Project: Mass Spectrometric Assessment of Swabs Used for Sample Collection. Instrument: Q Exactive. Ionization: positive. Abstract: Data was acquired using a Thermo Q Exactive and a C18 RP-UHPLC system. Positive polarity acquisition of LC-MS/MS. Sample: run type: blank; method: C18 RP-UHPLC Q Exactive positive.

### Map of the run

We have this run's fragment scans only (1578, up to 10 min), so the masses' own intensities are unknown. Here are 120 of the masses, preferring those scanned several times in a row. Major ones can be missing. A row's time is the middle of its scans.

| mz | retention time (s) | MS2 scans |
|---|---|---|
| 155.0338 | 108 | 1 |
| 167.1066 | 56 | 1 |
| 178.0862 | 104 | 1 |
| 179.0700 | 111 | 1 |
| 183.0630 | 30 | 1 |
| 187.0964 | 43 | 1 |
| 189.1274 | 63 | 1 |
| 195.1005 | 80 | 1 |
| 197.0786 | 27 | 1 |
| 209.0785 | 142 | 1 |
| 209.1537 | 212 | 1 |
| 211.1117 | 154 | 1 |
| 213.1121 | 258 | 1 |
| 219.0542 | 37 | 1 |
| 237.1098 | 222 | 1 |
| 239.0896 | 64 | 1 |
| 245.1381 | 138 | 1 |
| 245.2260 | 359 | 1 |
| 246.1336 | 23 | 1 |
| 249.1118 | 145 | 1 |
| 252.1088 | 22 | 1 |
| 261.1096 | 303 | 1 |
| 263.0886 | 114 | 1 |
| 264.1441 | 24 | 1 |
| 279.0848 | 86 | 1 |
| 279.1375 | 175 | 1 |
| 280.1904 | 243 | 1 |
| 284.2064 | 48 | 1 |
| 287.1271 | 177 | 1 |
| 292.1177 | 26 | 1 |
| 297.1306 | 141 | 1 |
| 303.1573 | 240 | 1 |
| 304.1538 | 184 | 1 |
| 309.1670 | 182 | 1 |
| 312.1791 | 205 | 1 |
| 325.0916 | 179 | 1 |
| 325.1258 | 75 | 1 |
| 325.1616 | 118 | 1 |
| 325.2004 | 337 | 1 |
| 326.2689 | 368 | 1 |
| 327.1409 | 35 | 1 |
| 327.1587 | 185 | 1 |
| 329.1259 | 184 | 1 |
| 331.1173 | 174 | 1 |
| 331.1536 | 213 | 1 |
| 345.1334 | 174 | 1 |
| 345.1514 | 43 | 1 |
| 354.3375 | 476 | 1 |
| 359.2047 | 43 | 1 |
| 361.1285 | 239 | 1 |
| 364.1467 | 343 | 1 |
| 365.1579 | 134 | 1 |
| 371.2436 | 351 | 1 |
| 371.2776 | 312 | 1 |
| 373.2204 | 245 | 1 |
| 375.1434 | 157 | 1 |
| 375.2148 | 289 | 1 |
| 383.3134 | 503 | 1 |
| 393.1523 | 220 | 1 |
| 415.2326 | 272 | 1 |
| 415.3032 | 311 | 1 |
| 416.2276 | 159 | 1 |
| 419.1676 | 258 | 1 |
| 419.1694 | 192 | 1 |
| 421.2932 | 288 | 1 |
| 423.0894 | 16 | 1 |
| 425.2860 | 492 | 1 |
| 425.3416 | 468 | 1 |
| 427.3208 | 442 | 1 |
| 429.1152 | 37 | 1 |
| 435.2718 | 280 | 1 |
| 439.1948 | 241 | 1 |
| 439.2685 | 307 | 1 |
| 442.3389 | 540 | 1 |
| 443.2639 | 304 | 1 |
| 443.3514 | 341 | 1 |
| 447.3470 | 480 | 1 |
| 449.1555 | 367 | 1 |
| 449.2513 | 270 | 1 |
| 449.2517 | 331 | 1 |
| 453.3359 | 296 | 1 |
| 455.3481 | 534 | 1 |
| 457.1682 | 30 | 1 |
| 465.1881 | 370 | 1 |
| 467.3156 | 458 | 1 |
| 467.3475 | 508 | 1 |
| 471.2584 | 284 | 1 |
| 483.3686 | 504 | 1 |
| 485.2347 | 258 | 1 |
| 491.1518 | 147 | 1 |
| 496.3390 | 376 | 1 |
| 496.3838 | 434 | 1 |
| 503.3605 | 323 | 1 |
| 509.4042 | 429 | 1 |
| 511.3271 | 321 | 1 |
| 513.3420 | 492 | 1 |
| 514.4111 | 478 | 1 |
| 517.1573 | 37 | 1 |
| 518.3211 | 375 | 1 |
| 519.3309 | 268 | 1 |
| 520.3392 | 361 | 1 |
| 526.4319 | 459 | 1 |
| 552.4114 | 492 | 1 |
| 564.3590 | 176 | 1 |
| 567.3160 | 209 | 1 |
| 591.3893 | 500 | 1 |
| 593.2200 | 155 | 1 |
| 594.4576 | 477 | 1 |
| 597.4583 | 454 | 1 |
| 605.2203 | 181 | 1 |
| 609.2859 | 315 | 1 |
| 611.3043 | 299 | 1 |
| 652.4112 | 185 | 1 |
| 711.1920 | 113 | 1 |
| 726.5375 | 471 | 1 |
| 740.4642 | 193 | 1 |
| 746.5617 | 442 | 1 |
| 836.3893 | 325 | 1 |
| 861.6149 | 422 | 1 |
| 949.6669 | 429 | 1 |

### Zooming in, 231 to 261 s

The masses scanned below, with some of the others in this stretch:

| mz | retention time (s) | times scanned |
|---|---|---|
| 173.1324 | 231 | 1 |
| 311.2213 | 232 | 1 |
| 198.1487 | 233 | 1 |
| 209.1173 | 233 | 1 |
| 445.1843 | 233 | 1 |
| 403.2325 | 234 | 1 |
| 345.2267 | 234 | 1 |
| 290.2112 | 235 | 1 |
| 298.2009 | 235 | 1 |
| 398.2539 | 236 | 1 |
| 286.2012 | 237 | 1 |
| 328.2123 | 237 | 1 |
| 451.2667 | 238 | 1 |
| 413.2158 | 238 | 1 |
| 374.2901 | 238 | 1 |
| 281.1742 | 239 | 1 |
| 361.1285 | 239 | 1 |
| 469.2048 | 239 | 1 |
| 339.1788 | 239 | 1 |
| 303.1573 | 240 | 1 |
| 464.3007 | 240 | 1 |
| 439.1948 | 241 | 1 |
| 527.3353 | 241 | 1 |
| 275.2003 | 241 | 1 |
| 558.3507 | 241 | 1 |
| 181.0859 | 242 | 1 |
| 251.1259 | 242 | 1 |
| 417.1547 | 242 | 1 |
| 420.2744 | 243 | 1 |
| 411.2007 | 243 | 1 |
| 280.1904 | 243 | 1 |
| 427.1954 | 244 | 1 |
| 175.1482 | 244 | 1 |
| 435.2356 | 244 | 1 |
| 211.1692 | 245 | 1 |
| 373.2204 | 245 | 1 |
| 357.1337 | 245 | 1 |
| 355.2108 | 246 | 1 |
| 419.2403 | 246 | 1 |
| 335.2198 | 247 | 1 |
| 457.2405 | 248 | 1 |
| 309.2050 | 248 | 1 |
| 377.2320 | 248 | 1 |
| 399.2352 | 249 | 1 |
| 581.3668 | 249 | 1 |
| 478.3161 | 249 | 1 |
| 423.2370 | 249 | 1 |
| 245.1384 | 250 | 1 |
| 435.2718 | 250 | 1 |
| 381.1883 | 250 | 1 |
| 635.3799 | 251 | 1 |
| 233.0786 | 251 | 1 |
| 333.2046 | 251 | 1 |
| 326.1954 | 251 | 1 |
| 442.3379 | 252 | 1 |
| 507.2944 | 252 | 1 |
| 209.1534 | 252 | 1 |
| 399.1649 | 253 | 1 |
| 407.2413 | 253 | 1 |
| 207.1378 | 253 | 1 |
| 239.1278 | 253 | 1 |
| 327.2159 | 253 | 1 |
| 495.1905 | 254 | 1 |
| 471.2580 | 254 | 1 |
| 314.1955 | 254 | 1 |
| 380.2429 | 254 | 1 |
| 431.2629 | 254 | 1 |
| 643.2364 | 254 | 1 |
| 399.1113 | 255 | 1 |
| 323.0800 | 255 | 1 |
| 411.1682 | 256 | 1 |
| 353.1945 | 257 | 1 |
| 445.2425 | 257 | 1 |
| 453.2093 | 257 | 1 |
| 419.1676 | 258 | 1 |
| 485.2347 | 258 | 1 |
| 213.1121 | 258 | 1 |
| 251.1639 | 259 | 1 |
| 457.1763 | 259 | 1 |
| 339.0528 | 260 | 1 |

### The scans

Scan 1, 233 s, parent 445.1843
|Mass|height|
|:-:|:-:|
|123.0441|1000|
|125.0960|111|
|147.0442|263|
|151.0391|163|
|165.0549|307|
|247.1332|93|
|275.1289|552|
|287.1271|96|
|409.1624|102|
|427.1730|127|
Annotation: Fragment formulas: 275.1289 C16H19O4+, 123.0441 C7H7O2+. Likely formula C24H28O8 ([M+H]+, ion C24H29O8+). Confidence 0.87.

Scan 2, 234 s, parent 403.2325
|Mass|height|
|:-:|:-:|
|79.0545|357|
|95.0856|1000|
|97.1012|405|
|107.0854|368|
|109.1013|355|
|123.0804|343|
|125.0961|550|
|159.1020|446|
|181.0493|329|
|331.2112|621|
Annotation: Low-mass fragments fit 159.1020 C8H15O3+, 125.0961 C8H13O+, 107.0854 C8H11+, 97.1012 C7H13+, 95.0856 C7H11+.

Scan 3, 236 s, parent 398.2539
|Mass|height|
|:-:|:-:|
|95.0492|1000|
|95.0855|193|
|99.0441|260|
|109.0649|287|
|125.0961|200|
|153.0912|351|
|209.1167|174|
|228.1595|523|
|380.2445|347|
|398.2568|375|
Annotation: Level 4: C21H35NO6 | [M+H]+.

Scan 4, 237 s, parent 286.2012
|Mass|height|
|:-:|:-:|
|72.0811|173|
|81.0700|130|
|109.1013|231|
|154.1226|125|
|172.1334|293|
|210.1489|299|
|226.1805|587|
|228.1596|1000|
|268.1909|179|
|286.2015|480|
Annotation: Composition C15H28NO4+; not identified further. Confidence 1.00.

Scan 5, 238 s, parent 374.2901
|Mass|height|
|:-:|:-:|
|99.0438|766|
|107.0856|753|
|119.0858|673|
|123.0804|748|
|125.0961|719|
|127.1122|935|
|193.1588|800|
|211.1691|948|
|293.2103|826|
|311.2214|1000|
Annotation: Formula only (level 4): ion C20H40NO5+; adduct uncertain.

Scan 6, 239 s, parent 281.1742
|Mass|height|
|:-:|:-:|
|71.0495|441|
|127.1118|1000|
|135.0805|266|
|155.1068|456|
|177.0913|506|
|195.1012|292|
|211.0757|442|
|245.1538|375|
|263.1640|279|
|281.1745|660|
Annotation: Composition C16H25O4+; not identified further. Confidence 0.99.

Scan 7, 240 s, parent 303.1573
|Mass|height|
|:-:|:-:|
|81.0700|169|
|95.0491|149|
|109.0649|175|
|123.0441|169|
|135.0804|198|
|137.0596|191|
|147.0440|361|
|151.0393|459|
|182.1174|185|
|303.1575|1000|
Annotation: Low-mass fragments fit 135.0804 C9H11O+, 123.0441 C7H7O2+, 109.0649 C7H9O+, 95.0491 C6H7O+, 81.0700 C6H9+.

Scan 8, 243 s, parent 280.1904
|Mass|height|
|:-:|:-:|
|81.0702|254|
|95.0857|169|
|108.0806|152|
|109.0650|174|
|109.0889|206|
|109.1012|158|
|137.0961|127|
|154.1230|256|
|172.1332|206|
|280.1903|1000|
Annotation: Composition C16H26NO3+; not identified further. Confidence 0.99.

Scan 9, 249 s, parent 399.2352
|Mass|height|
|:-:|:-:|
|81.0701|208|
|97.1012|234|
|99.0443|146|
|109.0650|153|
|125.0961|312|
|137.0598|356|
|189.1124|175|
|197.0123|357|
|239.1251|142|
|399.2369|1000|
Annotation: Assigned ions: 137.0598 C8H9O2+, 125.0961 C8H13O+, 97.1012 C7H13+. Tentative composition C19H36NaO7+. Confidence 0.63.

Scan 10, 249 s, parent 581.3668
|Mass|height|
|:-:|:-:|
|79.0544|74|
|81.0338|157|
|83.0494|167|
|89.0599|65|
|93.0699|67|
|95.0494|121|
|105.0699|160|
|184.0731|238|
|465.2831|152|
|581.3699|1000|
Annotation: Low-mass fragments fit 105.0699 C8H9+, 95.0494 C6H7O+, 83.0494 C5H7O+, 81.0338 C5H5O+, 79.0544 C6H7+.

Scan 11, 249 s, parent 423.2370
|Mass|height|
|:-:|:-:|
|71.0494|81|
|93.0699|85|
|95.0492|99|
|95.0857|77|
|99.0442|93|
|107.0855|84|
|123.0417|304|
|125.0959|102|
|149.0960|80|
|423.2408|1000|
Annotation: Low-mass fragments fit 125.0959 C8H13O+, 107.0855 C8H11+, 99.0442 C5H7O2+, 95.0492 C6H7O+, 93.0699 C7H9+.

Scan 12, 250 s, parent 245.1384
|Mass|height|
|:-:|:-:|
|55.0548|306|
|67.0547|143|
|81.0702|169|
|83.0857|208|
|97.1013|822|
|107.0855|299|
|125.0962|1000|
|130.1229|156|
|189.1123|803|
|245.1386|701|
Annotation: Assigned product ions: 189.1123 C9H17O4+, 125.0962 C8H13O+, 107.0855 C8H11+, 97.1013 C7H13+, 83.0857 C6H11+, 55.0548 C4H7+. Composition C12H21O5+; not identified further. Confidence 1.00.

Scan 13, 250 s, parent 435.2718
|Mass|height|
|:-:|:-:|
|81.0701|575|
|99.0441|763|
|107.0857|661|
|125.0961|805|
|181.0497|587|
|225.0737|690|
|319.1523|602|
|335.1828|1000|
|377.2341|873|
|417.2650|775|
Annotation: Low-mass fragments fit 125.0961 C8H13O+, 107.0857 C8H11+, 99.0441 C5H7O2+, 81.0701 C6H9+.

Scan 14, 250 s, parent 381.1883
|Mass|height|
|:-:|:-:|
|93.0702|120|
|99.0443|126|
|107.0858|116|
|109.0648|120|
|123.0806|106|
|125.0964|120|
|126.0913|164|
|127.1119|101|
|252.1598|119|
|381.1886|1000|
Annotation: Tentative composition C18H30NaO7+. This spectrum alone may not be enough to confirm it. Confidence 0.51.

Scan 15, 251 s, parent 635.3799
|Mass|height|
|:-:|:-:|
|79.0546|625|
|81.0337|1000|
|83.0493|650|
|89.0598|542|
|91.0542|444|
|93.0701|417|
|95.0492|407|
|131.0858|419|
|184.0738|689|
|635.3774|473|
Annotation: Low-mass fragments fit 91.0542 C7H7+, 89.0598 C4H9O2+, 83.0493 C5H7O+, 81.0337 C5H5O+, 79.0546 C6H7+. Tentative formulas, best first: C35H55O10+, score 0.27. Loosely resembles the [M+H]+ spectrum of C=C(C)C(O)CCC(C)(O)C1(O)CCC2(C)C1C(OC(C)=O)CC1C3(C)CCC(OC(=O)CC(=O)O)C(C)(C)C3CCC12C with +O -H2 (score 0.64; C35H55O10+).

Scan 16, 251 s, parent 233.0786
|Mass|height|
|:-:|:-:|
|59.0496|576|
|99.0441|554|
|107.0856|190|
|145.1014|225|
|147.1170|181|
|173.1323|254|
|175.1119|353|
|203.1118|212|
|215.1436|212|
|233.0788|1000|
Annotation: Peaks explained: 99.0441 C5H7O2+, 59.0496 C3H7O+. Tentative composition C11H14NaO4+. Confidence 0.59.

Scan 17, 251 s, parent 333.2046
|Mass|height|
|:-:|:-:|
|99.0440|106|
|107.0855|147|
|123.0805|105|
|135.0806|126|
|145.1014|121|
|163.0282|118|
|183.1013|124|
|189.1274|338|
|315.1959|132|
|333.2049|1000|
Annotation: Assigned product ions: 315.1959 C20H27O3+, 189.1274 C13H17O+, 135.0806 C9H11O+, 107.0855 C8H11+. Composition C20H29O4+; not identified further. Confidence 1.00.

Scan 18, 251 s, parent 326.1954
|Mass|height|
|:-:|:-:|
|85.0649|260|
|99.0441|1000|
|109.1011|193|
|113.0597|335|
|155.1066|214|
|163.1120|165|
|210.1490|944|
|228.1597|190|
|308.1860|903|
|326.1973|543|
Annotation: Assigned ions: 308.1860 C17H26NO4+, 210.1490 C12H20NO2+, 113.0597 C6H9O2+, 99.0441 C5H7O2+. Tentative composition C17H28NO5+. Confidence 0.79.

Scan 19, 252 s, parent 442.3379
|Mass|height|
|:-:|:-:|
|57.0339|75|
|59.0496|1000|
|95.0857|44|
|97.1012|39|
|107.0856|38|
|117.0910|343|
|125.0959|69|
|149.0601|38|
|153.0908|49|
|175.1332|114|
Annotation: [M+NH4]+ of C21H44O8, probably PPG (7), CC(O)COC(C)COC(C)COC(C)COC(C)COC(C)COC(C)CO. Confidence 0.70.
Possible structures for C21H44O8 [M+NH4]+ (probability): PPG (7), CC(O)COC(C)COC(C)COC(C)COC(C)COC(C)COC(C)CO (70%) | CC(O)COCC(C)OCC(C)OCC(C)OCC(C)OCC(C)OCC(C)O (5%) | something else (25%)

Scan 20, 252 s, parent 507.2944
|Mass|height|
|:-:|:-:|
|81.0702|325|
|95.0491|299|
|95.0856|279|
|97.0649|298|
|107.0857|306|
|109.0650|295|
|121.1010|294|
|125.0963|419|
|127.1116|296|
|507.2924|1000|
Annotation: Low-mass fragments fit 125.0963 C8H13O+, 107.0857 C8H11+, 97.0649 C6H9O+, 95.0491 C6H7O+, 81.0702 C6H9+.

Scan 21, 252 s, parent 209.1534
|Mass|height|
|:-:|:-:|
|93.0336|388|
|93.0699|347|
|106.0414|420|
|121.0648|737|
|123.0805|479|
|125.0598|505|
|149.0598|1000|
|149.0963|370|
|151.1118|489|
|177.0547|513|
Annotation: Assigned product ions: 151.1118 C10H15O+, 149.0963 C10H13O+, 125.0598 C7H9O2+, 123.0805 C8H11O+, 121.0648 C8H9O+, 93.0336 C6H5O+. Likely formula C13H20O2 ([M+H]+, ion C13H21O2+). Confidence 0.90.

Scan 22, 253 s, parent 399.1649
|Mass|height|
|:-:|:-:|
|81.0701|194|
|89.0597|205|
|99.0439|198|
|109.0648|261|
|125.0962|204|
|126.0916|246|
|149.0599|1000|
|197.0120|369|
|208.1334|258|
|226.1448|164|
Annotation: Likely formula C19H26O9 ([M+H]+, ion C19H27O9+). Confidence 0.87. Likely class: Benzene and substituted derivatives. A better scan would help confirm this.
Possible structures for C19H26O9 [M+H]+ (probability): O=C(CCC(=O)OCCOCCOC(=O)c1ccccc1)OCCOCCO (in silico) (10%) | O=C(O)CCC(=O)OCCOCCOCCOCCOC(=O)c1ccccc1 (in silico) (3%) | something else (87%)

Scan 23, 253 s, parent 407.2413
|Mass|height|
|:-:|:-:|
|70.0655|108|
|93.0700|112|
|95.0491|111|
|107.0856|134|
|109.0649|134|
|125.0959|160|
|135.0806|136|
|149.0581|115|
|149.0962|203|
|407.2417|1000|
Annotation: Low-mass fragments fit 149.0962 C10H13O+, 135.0806 C9H11O+, 125.0959 C8H13O+, 109.0649 C7H9O+, 107.0856 C8H11+.

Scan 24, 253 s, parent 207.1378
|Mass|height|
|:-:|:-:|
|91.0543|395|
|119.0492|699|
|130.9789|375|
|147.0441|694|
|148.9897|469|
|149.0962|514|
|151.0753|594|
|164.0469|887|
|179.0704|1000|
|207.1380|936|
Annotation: Precursor loses C4H8 to 151.0753. Composition C13H19O2+; not identified further. Confidence 0.99.

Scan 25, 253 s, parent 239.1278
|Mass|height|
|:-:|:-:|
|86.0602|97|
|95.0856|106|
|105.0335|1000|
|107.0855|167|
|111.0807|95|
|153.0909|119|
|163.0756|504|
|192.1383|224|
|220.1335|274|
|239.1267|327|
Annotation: Likely formula C13H18O4 ([M+H]+, ion C13H19O4+). Confidence 0.93. Likely class: Benzene and substituted derivatives.

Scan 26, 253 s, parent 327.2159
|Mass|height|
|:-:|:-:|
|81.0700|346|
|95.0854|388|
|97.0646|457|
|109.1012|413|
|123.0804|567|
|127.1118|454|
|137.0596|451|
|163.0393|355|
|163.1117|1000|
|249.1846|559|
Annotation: Fragment formulas: 163.1117 C11H15O+, 123.0804 C8H11O+. Likely formula C18H30O5 ([M+H]+, ion C18H31O5+). Confidence 0.77.

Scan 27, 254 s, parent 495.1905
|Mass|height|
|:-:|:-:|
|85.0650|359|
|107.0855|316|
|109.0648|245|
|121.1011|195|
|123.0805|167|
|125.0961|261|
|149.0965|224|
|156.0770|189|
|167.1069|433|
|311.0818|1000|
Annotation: Low-mass fragments fit 149.0965 C10H13O+, 125.0961 C8H13O+, 109.0648 C7H9O+, 107.0855 C8H11+, 85.0650 C5H9O+. Tentative formulas, best first: C22H31N4O7S+, score 0.22.

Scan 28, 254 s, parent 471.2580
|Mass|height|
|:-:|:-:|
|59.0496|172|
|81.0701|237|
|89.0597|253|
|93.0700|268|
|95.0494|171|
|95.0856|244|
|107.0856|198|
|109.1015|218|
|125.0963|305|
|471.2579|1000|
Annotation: Low-mass fragments fit 125.0963 C8H13O+, 95.0856 C7H11+, 93.0700 C7H9+, 89.0597 C4H9O2+, 81.0701 C6H9+. Tentative formulas, best first: C24H39O9+, score 0.82.

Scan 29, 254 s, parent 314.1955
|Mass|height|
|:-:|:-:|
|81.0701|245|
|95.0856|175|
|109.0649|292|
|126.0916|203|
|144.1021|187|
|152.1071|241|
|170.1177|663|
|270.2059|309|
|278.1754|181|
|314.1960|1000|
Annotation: Tentative composition C16H28NO5+. Confidence 0.79.

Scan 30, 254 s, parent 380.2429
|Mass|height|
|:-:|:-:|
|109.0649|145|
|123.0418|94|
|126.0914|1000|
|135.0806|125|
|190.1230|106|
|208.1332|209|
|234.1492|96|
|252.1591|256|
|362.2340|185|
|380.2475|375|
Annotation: Tentative composition C21H34NO5+. Confidence 0.81.

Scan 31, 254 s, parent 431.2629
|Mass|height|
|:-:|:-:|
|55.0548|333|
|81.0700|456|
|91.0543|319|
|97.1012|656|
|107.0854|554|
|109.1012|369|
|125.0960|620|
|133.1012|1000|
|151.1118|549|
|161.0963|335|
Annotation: Assigned ions: 151.1118 C10H15O+, 133.1012 C10H13+, 125.0960 C8H13O+, 107.0854 C8H11+, 97.1012 C7H13+, 81.0700 C6H9+. Likely formula C22H38O8 ([M+H]+, ion C22H39O8+). Confidence 0.81.

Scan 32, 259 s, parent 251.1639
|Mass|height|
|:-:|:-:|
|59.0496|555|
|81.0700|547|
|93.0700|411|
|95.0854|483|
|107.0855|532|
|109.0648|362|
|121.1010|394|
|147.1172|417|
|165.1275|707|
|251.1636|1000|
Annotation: Level 3: related to the [M+H]+ ion of 1-methyl-4-(6-methylhept-5-en-2-yl)-2,3-dioxabicyclo[2.2.2]oct-5-ene, CC(C)=CCCC(C)C12C=CC(C)(CC1)OO2, with +O -H2 (+13.9793 Da). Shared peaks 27, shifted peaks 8. Formula C15H22O3, [M+H]+. The formula is firmer than the structure.

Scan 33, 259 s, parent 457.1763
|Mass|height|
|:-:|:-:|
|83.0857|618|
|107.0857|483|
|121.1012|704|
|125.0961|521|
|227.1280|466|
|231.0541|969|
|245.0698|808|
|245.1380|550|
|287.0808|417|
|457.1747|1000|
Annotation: Low-mass fragments fit 125.0961 C8H13O+, 121.1012 C9H13+, 107.0857 C8H11+, 83.0857 C6H11+. Tentative formulas, best first: C24H26FN2O6+, score 0.31.

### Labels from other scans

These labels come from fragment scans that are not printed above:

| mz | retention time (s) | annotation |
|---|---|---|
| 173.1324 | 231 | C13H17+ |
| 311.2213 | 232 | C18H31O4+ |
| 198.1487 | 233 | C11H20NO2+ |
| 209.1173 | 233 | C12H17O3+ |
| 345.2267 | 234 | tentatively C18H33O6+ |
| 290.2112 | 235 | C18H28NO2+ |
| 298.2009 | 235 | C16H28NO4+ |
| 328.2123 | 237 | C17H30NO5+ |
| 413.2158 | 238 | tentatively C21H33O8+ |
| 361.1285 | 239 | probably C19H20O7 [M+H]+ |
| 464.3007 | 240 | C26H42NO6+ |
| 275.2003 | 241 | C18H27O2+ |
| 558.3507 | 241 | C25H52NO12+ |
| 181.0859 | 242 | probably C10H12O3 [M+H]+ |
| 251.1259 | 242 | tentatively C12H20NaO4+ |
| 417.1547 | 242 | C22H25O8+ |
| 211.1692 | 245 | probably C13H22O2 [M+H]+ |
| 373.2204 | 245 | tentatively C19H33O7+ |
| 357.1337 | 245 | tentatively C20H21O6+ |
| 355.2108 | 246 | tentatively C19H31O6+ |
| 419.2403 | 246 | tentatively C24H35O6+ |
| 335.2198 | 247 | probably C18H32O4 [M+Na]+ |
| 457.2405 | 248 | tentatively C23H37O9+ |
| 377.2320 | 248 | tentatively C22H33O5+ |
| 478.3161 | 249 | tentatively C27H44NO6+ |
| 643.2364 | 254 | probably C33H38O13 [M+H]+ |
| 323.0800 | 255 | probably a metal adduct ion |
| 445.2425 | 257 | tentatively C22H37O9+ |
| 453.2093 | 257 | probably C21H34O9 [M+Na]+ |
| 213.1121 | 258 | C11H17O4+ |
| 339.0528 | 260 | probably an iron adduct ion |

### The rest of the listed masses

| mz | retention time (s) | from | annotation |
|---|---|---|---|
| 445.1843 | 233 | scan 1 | probably C24H28O8 [M+H]+ |
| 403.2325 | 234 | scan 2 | not assigned |
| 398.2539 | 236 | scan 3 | probably C21H35NO6 [M+H]+ |
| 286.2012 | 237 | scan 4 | C15H28NO4+ |
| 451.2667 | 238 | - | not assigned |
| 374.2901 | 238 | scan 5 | C20H40NO5+ |
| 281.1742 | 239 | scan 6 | C16H25O4+ |
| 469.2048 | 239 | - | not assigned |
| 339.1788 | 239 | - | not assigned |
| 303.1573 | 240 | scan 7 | not assigned |
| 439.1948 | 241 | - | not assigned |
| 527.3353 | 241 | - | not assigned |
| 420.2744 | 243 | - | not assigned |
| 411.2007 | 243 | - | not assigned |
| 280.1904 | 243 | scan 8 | C16H26NO3+ |
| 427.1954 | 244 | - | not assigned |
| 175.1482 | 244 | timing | probably [M+H-2H2O]+ of the molecule that gives 211.1692 (C13H22O2) |
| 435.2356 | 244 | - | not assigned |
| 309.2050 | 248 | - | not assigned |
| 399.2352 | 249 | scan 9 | tentatively C19H36NaO7+ |
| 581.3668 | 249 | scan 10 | not assigned |
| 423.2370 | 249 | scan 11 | not assigned |
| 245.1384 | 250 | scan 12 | C12H21O5+ |
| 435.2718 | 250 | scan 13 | not assigned |
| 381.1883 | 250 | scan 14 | tentatively C18H30NaO7+ |
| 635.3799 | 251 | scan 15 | not assigned |
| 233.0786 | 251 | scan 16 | tentatively C11H14NaO4+ |
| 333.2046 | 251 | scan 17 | C20H29O4+ |
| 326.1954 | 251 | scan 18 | tentatively C17H28NO5+ |
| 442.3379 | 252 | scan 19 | likely PPG (7), C21H44O8 [M+NH4]+, usually a lab contaminant |
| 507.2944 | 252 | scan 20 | not assigned |
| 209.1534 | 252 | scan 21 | probably C13H20O2 [M+H]+ |
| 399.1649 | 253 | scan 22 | probably C19H26O9 [M+H]+ |
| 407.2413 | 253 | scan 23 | not assigned |
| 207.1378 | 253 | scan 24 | C13H19O2+ |
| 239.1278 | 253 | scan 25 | probably C13H18O4 [M+H]+ |
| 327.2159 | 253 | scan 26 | probably C18H30O5 [M+H]+ |
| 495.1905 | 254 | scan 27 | not assigned |
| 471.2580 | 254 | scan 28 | not assigned |
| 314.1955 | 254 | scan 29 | tentatively C16H28NO5+ |
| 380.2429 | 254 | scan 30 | tentatively C21H34NO5+ |
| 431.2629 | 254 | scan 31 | probably C22H38O8 [M+H]+ |
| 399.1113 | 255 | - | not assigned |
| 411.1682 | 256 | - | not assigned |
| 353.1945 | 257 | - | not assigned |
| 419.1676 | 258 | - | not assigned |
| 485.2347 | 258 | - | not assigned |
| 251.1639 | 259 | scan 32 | probably C15H22O3 [M+H]+ |
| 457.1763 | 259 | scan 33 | not assigned |

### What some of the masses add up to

- At 245 s, 2 masses probably come from one molecule, C13H22O2: 211.1692 [M+H]+ and 175.1482 [M+H-2H2O]+.